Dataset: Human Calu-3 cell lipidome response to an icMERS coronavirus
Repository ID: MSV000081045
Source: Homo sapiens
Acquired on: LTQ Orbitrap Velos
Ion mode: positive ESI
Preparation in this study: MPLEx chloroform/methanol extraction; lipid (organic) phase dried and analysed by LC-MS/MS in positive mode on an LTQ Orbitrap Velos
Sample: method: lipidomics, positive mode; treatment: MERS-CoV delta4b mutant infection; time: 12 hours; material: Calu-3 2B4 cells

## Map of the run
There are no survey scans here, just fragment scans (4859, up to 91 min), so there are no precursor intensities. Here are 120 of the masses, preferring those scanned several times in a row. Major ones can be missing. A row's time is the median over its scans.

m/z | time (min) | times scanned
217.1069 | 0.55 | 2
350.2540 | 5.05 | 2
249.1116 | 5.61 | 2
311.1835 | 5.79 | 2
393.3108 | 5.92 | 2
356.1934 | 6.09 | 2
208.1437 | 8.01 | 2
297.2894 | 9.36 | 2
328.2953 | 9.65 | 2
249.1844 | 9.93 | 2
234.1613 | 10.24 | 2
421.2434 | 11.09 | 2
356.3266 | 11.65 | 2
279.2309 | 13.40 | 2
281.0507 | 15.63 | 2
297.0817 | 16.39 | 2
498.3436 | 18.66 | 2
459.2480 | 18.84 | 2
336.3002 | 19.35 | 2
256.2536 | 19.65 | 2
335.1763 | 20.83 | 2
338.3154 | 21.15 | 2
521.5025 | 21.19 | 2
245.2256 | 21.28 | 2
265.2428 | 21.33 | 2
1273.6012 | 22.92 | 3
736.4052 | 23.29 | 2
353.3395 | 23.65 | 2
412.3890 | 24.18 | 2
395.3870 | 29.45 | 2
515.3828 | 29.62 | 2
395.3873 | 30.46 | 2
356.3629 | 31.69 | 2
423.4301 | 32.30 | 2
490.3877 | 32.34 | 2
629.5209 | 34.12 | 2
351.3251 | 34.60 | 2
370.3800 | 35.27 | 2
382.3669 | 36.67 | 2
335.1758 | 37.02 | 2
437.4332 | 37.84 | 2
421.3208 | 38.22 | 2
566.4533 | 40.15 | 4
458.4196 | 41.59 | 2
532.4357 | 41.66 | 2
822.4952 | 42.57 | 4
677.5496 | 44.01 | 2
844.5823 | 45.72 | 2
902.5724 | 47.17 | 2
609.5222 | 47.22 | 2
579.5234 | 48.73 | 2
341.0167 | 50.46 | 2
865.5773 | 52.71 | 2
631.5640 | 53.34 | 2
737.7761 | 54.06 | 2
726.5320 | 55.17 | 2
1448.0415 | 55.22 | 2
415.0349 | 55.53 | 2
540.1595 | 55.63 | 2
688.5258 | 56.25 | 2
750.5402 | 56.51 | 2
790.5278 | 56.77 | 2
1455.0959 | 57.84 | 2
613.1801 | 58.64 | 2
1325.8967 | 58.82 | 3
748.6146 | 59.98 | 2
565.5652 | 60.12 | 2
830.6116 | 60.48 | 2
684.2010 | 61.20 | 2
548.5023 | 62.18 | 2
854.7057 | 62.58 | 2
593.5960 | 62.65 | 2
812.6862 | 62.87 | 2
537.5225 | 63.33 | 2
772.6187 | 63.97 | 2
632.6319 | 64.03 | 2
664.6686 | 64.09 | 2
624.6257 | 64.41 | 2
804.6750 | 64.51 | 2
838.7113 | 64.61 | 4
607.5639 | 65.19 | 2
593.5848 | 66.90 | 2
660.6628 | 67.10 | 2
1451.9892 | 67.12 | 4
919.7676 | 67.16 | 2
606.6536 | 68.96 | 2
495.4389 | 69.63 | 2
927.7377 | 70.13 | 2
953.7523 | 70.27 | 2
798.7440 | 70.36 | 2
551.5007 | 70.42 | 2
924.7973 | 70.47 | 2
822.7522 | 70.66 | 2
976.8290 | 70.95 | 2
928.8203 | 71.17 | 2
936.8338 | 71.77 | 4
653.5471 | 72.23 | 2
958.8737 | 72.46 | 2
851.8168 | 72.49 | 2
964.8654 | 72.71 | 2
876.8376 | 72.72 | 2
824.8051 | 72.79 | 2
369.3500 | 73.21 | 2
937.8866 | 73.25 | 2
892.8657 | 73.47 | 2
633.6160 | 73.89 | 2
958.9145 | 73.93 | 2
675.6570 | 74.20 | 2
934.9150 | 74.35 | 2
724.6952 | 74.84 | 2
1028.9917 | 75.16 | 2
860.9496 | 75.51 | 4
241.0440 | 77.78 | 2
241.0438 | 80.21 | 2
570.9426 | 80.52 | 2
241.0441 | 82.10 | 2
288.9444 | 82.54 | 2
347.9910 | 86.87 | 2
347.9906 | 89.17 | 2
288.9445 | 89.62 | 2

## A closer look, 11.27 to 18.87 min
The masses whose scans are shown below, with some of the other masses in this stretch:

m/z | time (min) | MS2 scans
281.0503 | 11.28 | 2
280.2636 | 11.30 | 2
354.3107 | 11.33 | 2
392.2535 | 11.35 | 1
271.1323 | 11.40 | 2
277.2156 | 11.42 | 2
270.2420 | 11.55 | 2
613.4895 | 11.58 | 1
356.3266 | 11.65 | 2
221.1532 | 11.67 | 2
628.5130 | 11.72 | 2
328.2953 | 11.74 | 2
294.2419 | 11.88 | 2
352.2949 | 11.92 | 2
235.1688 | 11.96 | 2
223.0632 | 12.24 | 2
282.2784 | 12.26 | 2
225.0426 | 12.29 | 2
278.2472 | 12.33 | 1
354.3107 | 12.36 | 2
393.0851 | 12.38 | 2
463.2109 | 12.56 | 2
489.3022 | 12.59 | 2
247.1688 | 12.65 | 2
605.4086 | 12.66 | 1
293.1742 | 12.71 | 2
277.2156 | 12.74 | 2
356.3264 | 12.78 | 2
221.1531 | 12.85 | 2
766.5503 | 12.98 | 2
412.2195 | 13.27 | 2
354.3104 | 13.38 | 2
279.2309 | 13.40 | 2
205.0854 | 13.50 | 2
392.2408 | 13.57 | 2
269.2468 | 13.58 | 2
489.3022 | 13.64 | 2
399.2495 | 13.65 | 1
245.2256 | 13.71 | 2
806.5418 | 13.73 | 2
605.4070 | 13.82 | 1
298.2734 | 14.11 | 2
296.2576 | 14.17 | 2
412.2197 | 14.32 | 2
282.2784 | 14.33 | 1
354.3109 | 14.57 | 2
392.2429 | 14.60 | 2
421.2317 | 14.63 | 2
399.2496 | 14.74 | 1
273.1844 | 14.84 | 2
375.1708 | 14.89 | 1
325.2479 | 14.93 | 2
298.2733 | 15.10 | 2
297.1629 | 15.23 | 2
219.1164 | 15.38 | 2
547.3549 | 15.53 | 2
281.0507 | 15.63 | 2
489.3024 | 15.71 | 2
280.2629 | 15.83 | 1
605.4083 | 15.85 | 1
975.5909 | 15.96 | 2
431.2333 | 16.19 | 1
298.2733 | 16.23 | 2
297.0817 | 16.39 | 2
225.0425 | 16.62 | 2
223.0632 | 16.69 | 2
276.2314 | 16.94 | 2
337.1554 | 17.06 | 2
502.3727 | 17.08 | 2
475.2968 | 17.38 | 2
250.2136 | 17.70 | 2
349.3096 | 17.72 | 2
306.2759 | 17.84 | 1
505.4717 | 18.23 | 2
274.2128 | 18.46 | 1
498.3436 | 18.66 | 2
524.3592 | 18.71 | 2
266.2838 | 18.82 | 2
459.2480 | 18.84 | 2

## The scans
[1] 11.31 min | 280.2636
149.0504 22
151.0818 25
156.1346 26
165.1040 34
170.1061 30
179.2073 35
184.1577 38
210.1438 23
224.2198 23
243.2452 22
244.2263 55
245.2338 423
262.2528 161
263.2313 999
Ion formula probably C18H34NO+. This scan alone may not settle the call. Some main peaks are unassigned, so the spectrum may be mixed.

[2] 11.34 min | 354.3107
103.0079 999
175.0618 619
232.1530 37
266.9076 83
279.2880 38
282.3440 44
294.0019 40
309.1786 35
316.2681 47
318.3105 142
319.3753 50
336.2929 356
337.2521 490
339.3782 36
Reads as siloxane background ion. This scan alone may not settle the call. Estimated probability 0.93.

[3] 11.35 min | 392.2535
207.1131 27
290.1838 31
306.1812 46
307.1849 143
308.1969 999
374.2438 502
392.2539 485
C21H34N3O4+; most likely C21H33N3O4 as [M+H]+. No structure assigned. This scan alone may not settle the call. Estimated probability 0.80.
Annotated peaks:
306.1812 C16H24N3O3+ loss of C5H10O
308.1969 C16H26N3O3+ loss of C5H8O
374.2438 C21H32N3O3+ loss of H2O
392.2539 C21H34N3O4+ (precursor)

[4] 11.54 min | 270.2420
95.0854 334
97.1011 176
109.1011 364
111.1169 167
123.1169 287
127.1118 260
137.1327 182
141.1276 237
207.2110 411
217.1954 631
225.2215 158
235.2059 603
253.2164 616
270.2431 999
Composition C16H32NO2+; not identified further. Estimated probability 0.99.
Annotated peaks:
95.0854 C7H11+
97.1011 C7H13+
109.1011 C8H13+
111.1169 C8H15+
123.1169 C9H15+
127.1118 C8H15O+
137.1327 C10H17+
141.1276 C9H17O+
207.2110 C15H27+ loss of CH5NO2
217.1954 C16H25+ loss of 2 H2O + NH3
225.2215 C15H29O+ loss of CH3NO
235.2059 C16H27O+ loss of H2O + NH3
253.2164 C16H29O2+ loss of NH3
270.2431 C16H32NO2+ (precursor)

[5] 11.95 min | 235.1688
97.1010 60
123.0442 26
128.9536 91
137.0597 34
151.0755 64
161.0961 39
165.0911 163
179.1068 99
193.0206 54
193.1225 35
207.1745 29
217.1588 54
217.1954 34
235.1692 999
C15H23O2+; most likely C15H22O2 as [M+H]+. No structure assigned. Estimated probability 0.94.
Annotated peaks:
97.1010 C7H13+
123.0442 C7H7O2+
137.0597 C8H9O2+ loss of C7H14
151.0755 C9H11O2+ loss of C6H12
161.0961 C11H13O+ loss of C4H10O
165.0911 C10H13O2+ loss of C5H10
179.1068 C11H15O2+ loss of C4H8
193.1225 C12H17O2+ loss of C3H6
207.1745 C14H23O+ loss of CO
217.1588 C15H21O+ loss of H2O
235.1692 C15H23O2+ (precursor)

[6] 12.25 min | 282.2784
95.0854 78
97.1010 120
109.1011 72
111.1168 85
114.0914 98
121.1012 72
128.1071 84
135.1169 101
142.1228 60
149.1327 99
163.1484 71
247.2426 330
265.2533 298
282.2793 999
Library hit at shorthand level: FA 18:1 amide | C18H35NO | [M+H]+.
Annotated peaks:
95.0854 C7H11+
97.1010 C7H13+
109.1011 C8H13+
111.1168 C8H15+
114.0914 C6H12NO+
121.1012 C9H13+
128.1071 C7H14NO+
135.1169 C10H15+
142.1228 C8H16NO+
149.1327 C11H17+
247.2426 C18H31+ loss of H2O + NH3
265.2533 C18H33O+ loss of NH3
282.2793 C18H36NO+ (precursor)

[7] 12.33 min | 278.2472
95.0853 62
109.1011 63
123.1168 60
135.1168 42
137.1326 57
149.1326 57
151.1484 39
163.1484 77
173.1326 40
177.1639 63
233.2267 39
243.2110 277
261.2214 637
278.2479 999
Composition C18H32NO+; not identified further. Estimated probability 0.98.
Annotated peaks:
95.0853 C7H11+
109.1011 C8H13+
123.1168 C9H15+
135.1168 C10H15+
137.1326 C10H17+
149.1326 C11H17+
151.1484 C11H19+
163.1484 C12H19+
177.1639 C13H21+
233.2267 C17H29+ loss of CH3NO
243.2110 C18H27+ loss of H2O + NH3
261.2214 C18H29O+ loss of NH3
278.2479 C18H32NO+ (precursor)

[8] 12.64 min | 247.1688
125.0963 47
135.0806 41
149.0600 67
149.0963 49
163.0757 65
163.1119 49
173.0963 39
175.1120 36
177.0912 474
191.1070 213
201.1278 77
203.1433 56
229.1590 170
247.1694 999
Composition C16H23O2+; not identified further. Estimated probability 1.00.
Chance of each structure for C16H22O2 [M+H]+:
3-(4-ethoxyphenyl)-2,2-diethylcyclobutan-1-one, CCOc1ccc(C2CC(=O)C2(CC)CC)cc1: 10%
other: 90%
Annotated peaks:
125.0963 C8H13O+
135.0806 C9H11O+
149.0600 C9H9O2+ loss of C7H14
149.0963 C10H13O+ loss of C6H10O
163.0757 C10H11O2+ loss of C6H12
163.1119 C11H15O+ loss of C5H8O
173.0963 C12H13O+ loss of C4H10O
175.1120 C12H15O+ loss of C4H8O
177.0912 C11H13O2+ loss of C5H10
191.1070 C12H15O2+ loss of C4H8
201.1278 C14H17O+ loss of C2H6O
203.1433 C14H19O+ loss of C2H4O
229.1590 C16H21O+ loss of H2O
247.1694 C16H23O2+ (precursor)

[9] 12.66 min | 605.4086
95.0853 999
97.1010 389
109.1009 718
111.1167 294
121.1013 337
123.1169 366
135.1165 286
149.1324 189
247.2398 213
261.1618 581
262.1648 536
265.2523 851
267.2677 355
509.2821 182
Fragments with one fitting formula: 149.1324 C11H17+, 135.1165 C10H15+, 123.1169 C9H15+, 121.1013 C9H13+, 111.1167 C8H15+, 109.1009 C8H13+, 97.1010 C7H13+, 95.0853 C7H11+. No formula scored well. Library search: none.

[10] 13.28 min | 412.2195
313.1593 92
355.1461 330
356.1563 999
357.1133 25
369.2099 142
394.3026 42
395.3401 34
Ion formula probably C21H31N3NaO4+. This ion alone may not settle the call.

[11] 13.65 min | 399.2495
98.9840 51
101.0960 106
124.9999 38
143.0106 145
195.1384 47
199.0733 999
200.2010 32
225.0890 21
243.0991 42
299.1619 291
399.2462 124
Level 2: Tri(butoxyethyl)phosphate | C18H39O7P | [M+H]+ | CCCCOCCOP(=O)(OCCOCCCC)OCCOCCCC.
Annotated peaks:
98.9840 H4O4P+
101.0960 C6H13O+
124.9999 C2H6O4P+
143.0106 C2H8O5P+
199.0733 C6H16O5P+
225.0890 C8H18O5P+
243.0991 C8H20O6P+
299.1619 C12H28O6P+
399.2462 C18H40O7P+ (precursor)

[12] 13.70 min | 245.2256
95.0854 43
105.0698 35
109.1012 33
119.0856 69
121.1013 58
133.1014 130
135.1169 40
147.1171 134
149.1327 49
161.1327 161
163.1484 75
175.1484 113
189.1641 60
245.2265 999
Composition C18H29+; not identified further. Estimated probability 1.00.
Annotated peaks:
95.0854 C7H11+
105.0698 C8H9+
109.1012 C8H13+
119.0856 C9H11+
121.1013 C9H13+
133.1014 C10H13+
135.1169 C10H15+
147.1171 C11H15+ loss of C7H14
149.1327 C11H17+ loss of C7H12
161.1327 C12H17+ loss of C6H12
163.1484 C12H19+ loss of C6H10
175.1484 C13H19+ loss of C5H10
189.1641 C14H21+ loss of C4H8
245.2265 C18H29+ (precursor)

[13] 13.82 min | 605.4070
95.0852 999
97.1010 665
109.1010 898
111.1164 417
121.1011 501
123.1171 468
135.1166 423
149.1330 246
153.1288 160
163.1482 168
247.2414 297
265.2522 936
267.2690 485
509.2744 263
Fragments with one fitting formula: 163.1482 C12H19+, 149.1330 C11H17+, 135.1166 C10H15+, 123.1171 C9H15+, 121.1011 C9H13+, 111.1164 C8H15+, 109.1010 C8H13+, 97.1010 C7H13+, 95.0852 C7H11+. Formula candidates: C32H61O8S+, score 0.24. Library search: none.

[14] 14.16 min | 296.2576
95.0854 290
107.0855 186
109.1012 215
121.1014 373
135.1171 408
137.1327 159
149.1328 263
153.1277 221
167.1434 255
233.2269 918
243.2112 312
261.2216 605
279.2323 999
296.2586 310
Composition C18H34NO2+; not identified further. Estimated probability 1.00.
Annotated peaks:
95.0854 C7H11+
107.0855 C8H11+
109.1012 C8H13+
121.1014 C9H13+
135.1171 C10H15+
137.1327 C10H17+
149.1328 C11H17+
153.1277 C10H17O+
167.1434 C11H19O+
233.2269 C17H29+ loss of CH5NO2
243.2112 C18H27+ loss of 2 H2O + NH3
261.2216 C18H29O+ loss of H2O + NH3
279.2323 C18H31O2+ loss of NH3
296.2586 C18H34NO2+ (precursor)

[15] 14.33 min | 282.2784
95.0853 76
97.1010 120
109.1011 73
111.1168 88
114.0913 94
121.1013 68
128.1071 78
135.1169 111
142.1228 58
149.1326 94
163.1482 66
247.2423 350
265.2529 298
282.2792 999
FA 18:1 amide, C18H35NO, [M+H]+ (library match).
Annotated peaks:
95.0853 C7H11+
97.1010 C7H13+
109.1011 C8H13+
111.1168 C8H15+
114.0913 C6H12NO+
121.1013 C9H13+
128.1071 C7H14NO+
135.1169 C10H15+
142.1228 C8H16NO+
149.1326 C11H17+
247.2423 C18H31+ loss of H2O + NH3
265.2529 C18H33O+ loss of NH3
282.2792 C18H36NO+ (precursor)

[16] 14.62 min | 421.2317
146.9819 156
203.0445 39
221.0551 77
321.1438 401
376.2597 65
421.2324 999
C18H39NaO7P+; most likely C18H39O7P as [M+Na]+. No structure assigned. Estimated probability 0.99. Class: Organic phosphoric acids and derivatives.
Chance of each structure for C18H39O7P [M+Na]+:
Tri(butoxyethyl)phosphate, CCCCOCCOP(=O)(OCCOCCCC)OCCOCCCC: 17%
other: 83%
Annotated peaks:
146.9819 C2H5NaO4P+
203.0445 C6H13NaO4P+
221.0551 C6H15NaO5P+
321.1438 C12H27NaO6P+
421.2324 C18H39NaO7P+ (precursor)

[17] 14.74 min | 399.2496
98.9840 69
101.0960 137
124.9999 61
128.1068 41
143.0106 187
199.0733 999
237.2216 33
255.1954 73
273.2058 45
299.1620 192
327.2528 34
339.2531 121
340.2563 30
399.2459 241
Formula C18H39O7P, ion [M+H]+. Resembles Tri(butoxyethyl)phosphate (CCCCOCCOP(=O)(OCCOCCCC)OCCOCCCC) but not peak for peak; possibly an isomer.
Annotated peaks:
124.9999 C2H6O4P+
143.0106 C2H8O5P+
199.0733 C6H16O5P+
299.1620 C12H28O6P+

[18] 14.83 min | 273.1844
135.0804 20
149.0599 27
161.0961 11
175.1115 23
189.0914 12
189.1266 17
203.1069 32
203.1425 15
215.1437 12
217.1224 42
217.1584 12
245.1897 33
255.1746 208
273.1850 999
Composition C18H25O2+; not identified further. Estimated probability 0.99. Class: Prenol lipids.
Annotated peaks:
135.0804 C9H11O+
149.0599 C9H9O2+
161.0961 C11H13O+
175.1115 C12H15O+ loss of C6H10O
189.0914 C12H13O2+ loss of C6H12
189.1266 C13H17O+ loss of C5H8O
203.1069 C13H15O2+ loss of C5H10
203.1425 C14H19O+ loss of C4H6O
215.1437 C15H19O+ loss of C3H6O
217.1224 C14H17O2+ loss of C4H8
217.1584 C15H21O+ loss of C3H4O
245.1897 C17H25O+ loss of CO
255.1746 C18H23O+ loss of H2O
273.1850 C18H25O2+ (precursor)

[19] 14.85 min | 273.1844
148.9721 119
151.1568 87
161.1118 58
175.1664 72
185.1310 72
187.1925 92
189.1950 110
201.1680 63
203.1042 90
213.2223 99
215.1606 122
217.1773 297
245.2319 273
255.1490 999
Composition C18H25O2+; not identified further. This scan alone may not settle the call. Some main peaks are unassigned, so the spectrum may be mixed.

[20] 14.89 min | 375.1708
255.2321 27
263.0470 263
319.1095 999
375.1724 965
Precursor loses C4H8 to 319.1095. Formula candidates: C21H28O4P+, score 0.70. Top candidate: [M+H]+ of C21H27O4P. If C21H28O4P+: fragment formulas: 319.1095 C17H20O4P+, 263.0470 C13H12O4P+. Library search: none.

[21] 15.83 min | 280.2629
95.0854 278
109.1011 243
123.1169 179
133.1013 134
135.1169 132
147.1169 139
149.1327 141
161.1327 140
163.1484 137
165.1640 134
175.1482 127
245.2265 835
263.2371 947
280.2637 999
A weak lead: FA 18:2 amide, C18H33NO, [M+H]+. Estimated probability 0.66.
Annotated peaks:
95.0854 C7H11+
109.1011 C8H13+
123.1169 C9H15+
133.1013 C10H13+
135.1169 C10H15+
147.1169 C11H15+
149.1327 C11H17+
163.1484 C12H19+
165.1640 C12H21+
245.2265 C18H29+ loss of H2O + NH3
263.2371 C18H31O+ loss of NH3
280.2637 C18H34NO+ (precursor)

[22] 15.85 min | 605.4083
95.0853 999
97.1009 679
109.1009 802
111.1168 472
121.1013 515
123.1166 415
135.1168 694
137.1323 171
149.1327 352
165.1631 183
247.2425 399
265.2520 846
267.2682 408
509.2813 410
Fragments with one fitting formula: 149.1327 C11H17+, 137.1323 C10H17+, 135.1168 C10H15+, 123.1166 C9H15+, 121.1013 C9H13+, 111.1168 C8H15+, 109.1009 C8H13+, 97.1009 C7H13+, 95.0853 C7H11+. No formula scored well. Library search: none.

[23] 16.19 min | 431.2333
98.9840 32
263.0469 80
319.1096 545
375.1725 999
Precursor loses C4H8 to 375.1725. Formula candidates: C25H36O4P+, score 0.33. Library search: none.

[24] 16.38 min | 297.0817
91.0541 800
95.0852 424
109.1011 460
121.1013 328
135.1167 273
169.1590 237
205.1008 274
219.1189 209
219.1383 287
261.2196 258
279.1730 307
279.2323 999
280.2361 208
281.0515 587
Fragments with one fitting formula: 95.0852 C7H11+, 91.0541 C7H7+. Possible markers: 91.0541 (benzyl or tropylium). No formula scored well. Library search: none.

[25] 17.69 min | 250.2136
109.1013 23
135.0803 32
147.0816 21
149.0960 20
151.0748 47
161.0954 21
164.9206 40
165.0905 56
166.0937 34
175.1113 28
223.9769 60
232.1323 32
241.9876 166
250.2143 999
Ion formula probably C14H29NNaO+. This ion alone may not settle the call.

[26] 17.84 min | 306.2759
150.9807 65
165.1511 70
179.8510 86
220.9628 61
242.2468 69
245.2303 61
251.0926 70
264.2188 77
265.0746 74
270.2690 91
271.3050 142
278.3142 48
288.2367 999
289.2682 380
Ion formula probably C18H37NNaO+. This ion alone may not settle the call. Some main peaks are unassigned, so the spectrum may be mixed.

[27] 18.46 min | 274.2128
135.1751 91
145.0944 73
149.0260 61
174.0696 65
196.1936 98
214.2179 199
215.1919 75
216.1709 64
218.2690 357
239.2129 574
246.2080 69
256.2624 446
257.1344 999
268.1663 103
Composition C16H29NNaO+; not identified further. This ion alone may not settle the call. Some main peaks are unassigned, so the spectrum may be mixed.

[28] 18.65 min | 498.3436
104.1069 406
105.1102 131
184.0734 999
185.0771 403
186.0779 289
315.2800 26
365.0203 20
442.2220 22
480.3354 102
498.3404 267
Ion formula probably C24H51NO7P+. What was isolated is the M+2 isotope of that ion. Estimated probability 0.62.

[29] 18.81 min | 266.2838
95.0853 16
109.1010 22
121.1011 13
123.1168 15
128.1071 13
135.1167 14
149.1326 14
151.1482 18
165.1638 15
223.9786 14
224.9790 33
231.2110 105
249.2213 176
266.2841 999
Ion formula probably C18H36N+. This scan alone may not settle the call.

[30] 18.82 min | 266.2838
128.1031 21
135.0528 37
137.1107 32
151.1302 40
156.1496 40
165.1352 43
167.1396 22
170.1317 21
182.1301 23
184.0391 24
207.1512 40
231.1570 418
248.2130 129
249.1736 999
Ion formula probably C18H36N+. This scan alone may not settle the call. Some main peaks are unassigned, so the spectrum may be mixed.

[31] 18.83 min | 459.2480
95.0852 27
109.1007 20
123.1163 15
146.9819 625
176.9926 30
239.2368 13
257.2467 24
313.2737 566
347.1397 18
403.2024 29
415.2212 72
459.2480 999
Tentatively C=COP(=O)(O)OCC(O)COC(=O)CCCCCCCCCCCCCCC or a related isomer (C21H41O7P, [M+Na]+). Estimated probability 0.50.
Chance of each structure for C21H41O7P [M+Na]+:
C=COP(=O)(O)OCC(O)COC(=O)CCCCCCCCCCCCCCC: 25%
CCCCCCCCCCCCCCCC(=O)OCC(O)COP1(=O)OCCO1 (in silico): 10%
other: 65%
Annotated peaks:
95.0852 C7H11+
146.9819 C2H5NaO4P+
176.9926 C3H7NaO5P+
313.2737 C19H37O3+
415.2212 C19H37NaO6P+ loss of C2H4O
459.2480 C21H41NaO7P+ (precursor)

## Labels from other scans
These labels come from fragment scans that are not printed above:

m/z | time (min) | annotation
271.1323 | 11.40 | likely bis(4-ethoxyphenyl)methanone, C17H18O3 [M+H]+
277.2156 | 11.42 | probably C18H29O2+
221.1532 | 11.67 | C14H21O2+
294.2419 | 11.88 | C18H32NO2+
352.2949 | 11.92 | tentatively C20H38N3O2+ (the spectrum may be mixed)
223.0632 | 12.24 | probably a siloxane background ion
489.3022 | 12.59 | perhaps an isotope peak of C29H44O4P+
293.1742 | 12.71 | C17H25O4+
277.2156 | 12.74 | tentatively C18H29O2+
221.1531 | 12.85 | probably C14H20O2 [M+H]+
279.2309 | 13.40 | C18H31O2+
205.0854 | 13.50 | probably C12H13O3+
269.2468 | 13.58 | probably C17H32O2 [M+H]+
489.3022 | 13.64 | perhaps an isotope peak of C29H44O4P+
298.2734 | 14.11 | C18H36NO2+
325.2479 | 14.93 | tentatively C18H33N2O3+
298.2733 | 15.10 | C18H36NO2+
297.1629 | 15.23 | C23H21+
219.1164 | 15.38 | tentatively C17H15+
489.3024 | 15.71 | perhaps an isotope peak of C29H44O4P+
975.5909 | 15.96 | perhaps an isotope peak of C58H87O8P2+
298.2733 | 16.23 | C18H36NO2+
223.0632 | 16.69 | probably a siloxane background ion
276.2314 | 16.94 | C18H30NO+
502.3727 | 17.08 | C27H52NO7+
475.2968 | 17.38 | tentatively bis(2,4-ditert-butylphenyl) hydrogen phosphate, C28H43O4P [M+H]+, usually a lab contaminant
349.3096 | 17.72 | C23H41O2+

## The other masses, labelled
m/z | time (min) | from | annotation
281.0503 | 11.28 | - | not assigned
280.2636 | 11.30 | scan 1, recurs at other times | tentatively C18H34NO+ (the spectrum may be mixed) (perhaps background, or a peak's tail)
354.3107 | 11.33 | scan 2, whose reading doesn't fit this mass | not assigned
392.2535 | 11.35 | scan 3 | probably C21H33N3O4 [M+H]+
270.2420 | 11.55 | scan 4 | C16H32NO2+
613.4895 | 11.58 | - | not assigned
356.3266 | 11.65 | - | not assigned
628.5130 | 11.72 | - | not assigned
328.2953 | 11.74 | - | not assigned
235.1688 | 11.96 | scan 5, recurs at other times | probably C15H22O2 [M+H]+ (perhaps background, or a peak's tail)
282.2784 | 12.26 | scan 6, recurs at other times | putatively FA 18:1 amide, C18H35NO [M+H]+, usually a lab contaminant (perhaps background, or a peak's tail)
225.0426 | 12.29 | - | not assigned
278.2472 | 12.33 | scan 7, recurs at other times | C18H32NO+ (perhaps background, or a peak's tail)
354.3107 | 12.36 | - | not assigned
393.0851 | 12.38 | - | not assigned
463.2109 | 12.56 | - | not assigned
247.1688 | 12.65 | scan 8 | C16H23O2+
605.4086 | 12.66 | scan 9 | not assigned
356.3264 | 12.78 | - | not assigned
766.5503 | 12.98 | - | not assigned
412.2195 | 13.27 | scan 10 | tentatively C21H31N3NaO4+
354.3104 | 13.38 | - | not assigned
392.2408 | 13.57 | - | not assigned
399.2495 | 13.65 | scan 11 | putatively Tri(butoxyethyl)phosphate, C18H39O7P [M+H]+, usually a lab contaminant
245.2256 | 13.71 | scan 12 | C18H29+
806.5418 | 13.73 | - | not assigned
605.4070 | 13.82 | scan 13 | not assigned
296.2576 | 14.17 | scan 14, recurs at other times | C18H34NO2+ (perhaps background, or a peak's tail)
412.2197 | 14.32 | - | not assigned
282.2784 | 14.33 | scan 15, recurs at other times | putatively FA 18:1 amide, C18H35NO [M+H]+, usually a lab contaminant (perhaps background, or a peak's tail)
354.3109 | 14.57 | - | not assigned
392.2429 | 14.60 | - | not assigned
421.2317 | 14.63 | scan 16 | probably C18H39O7P [M+Na]+
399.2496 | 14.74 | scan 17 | tentatively Tri(butoxyethyl)phosphate or an isomer, C18H39O7P [M+H]+, usually a lab contaminant
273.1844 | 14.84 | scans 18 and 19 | C18H25O2+
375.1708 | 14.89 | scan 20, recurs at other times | not assigned (perhaps background, or a peak's tail)
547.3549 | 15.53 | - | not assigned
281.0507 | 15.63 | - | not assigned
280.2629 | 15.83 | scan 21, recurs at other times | tentatively FA 18:2 amide, C18H33NO [M+H]+ (perhaps background, or a peak's tail)
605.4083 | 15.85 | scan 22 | not assigned
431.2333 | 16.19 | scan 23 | not assigned
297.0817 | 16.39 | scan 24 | not assigned
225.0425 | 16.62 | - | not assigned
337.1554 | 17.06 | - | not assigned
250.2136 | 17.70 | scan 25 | tentatively C14H29NNaO+
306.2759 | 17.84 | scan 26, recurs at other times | tentatively C18H37NNaO+ (the spectrum may be mixed) (perhaps background, or a peak's tail)
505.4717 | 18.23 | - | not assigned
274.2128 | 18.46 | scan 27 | probably C16H29NNaO+ (the spectrum may be mixed)
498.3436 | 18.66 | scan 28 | perhaps an isotope peak of C24H51NO7P+
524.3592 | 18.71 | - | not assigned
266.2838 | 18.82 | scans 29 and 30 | tentatively C18H36N+
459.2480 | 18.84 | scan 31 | tentatively C=COP(=O)(O)OCC(O)COC(=O)CCCCCCCCCCCCCCC or an isomer, C21H41O7P [M+Na]+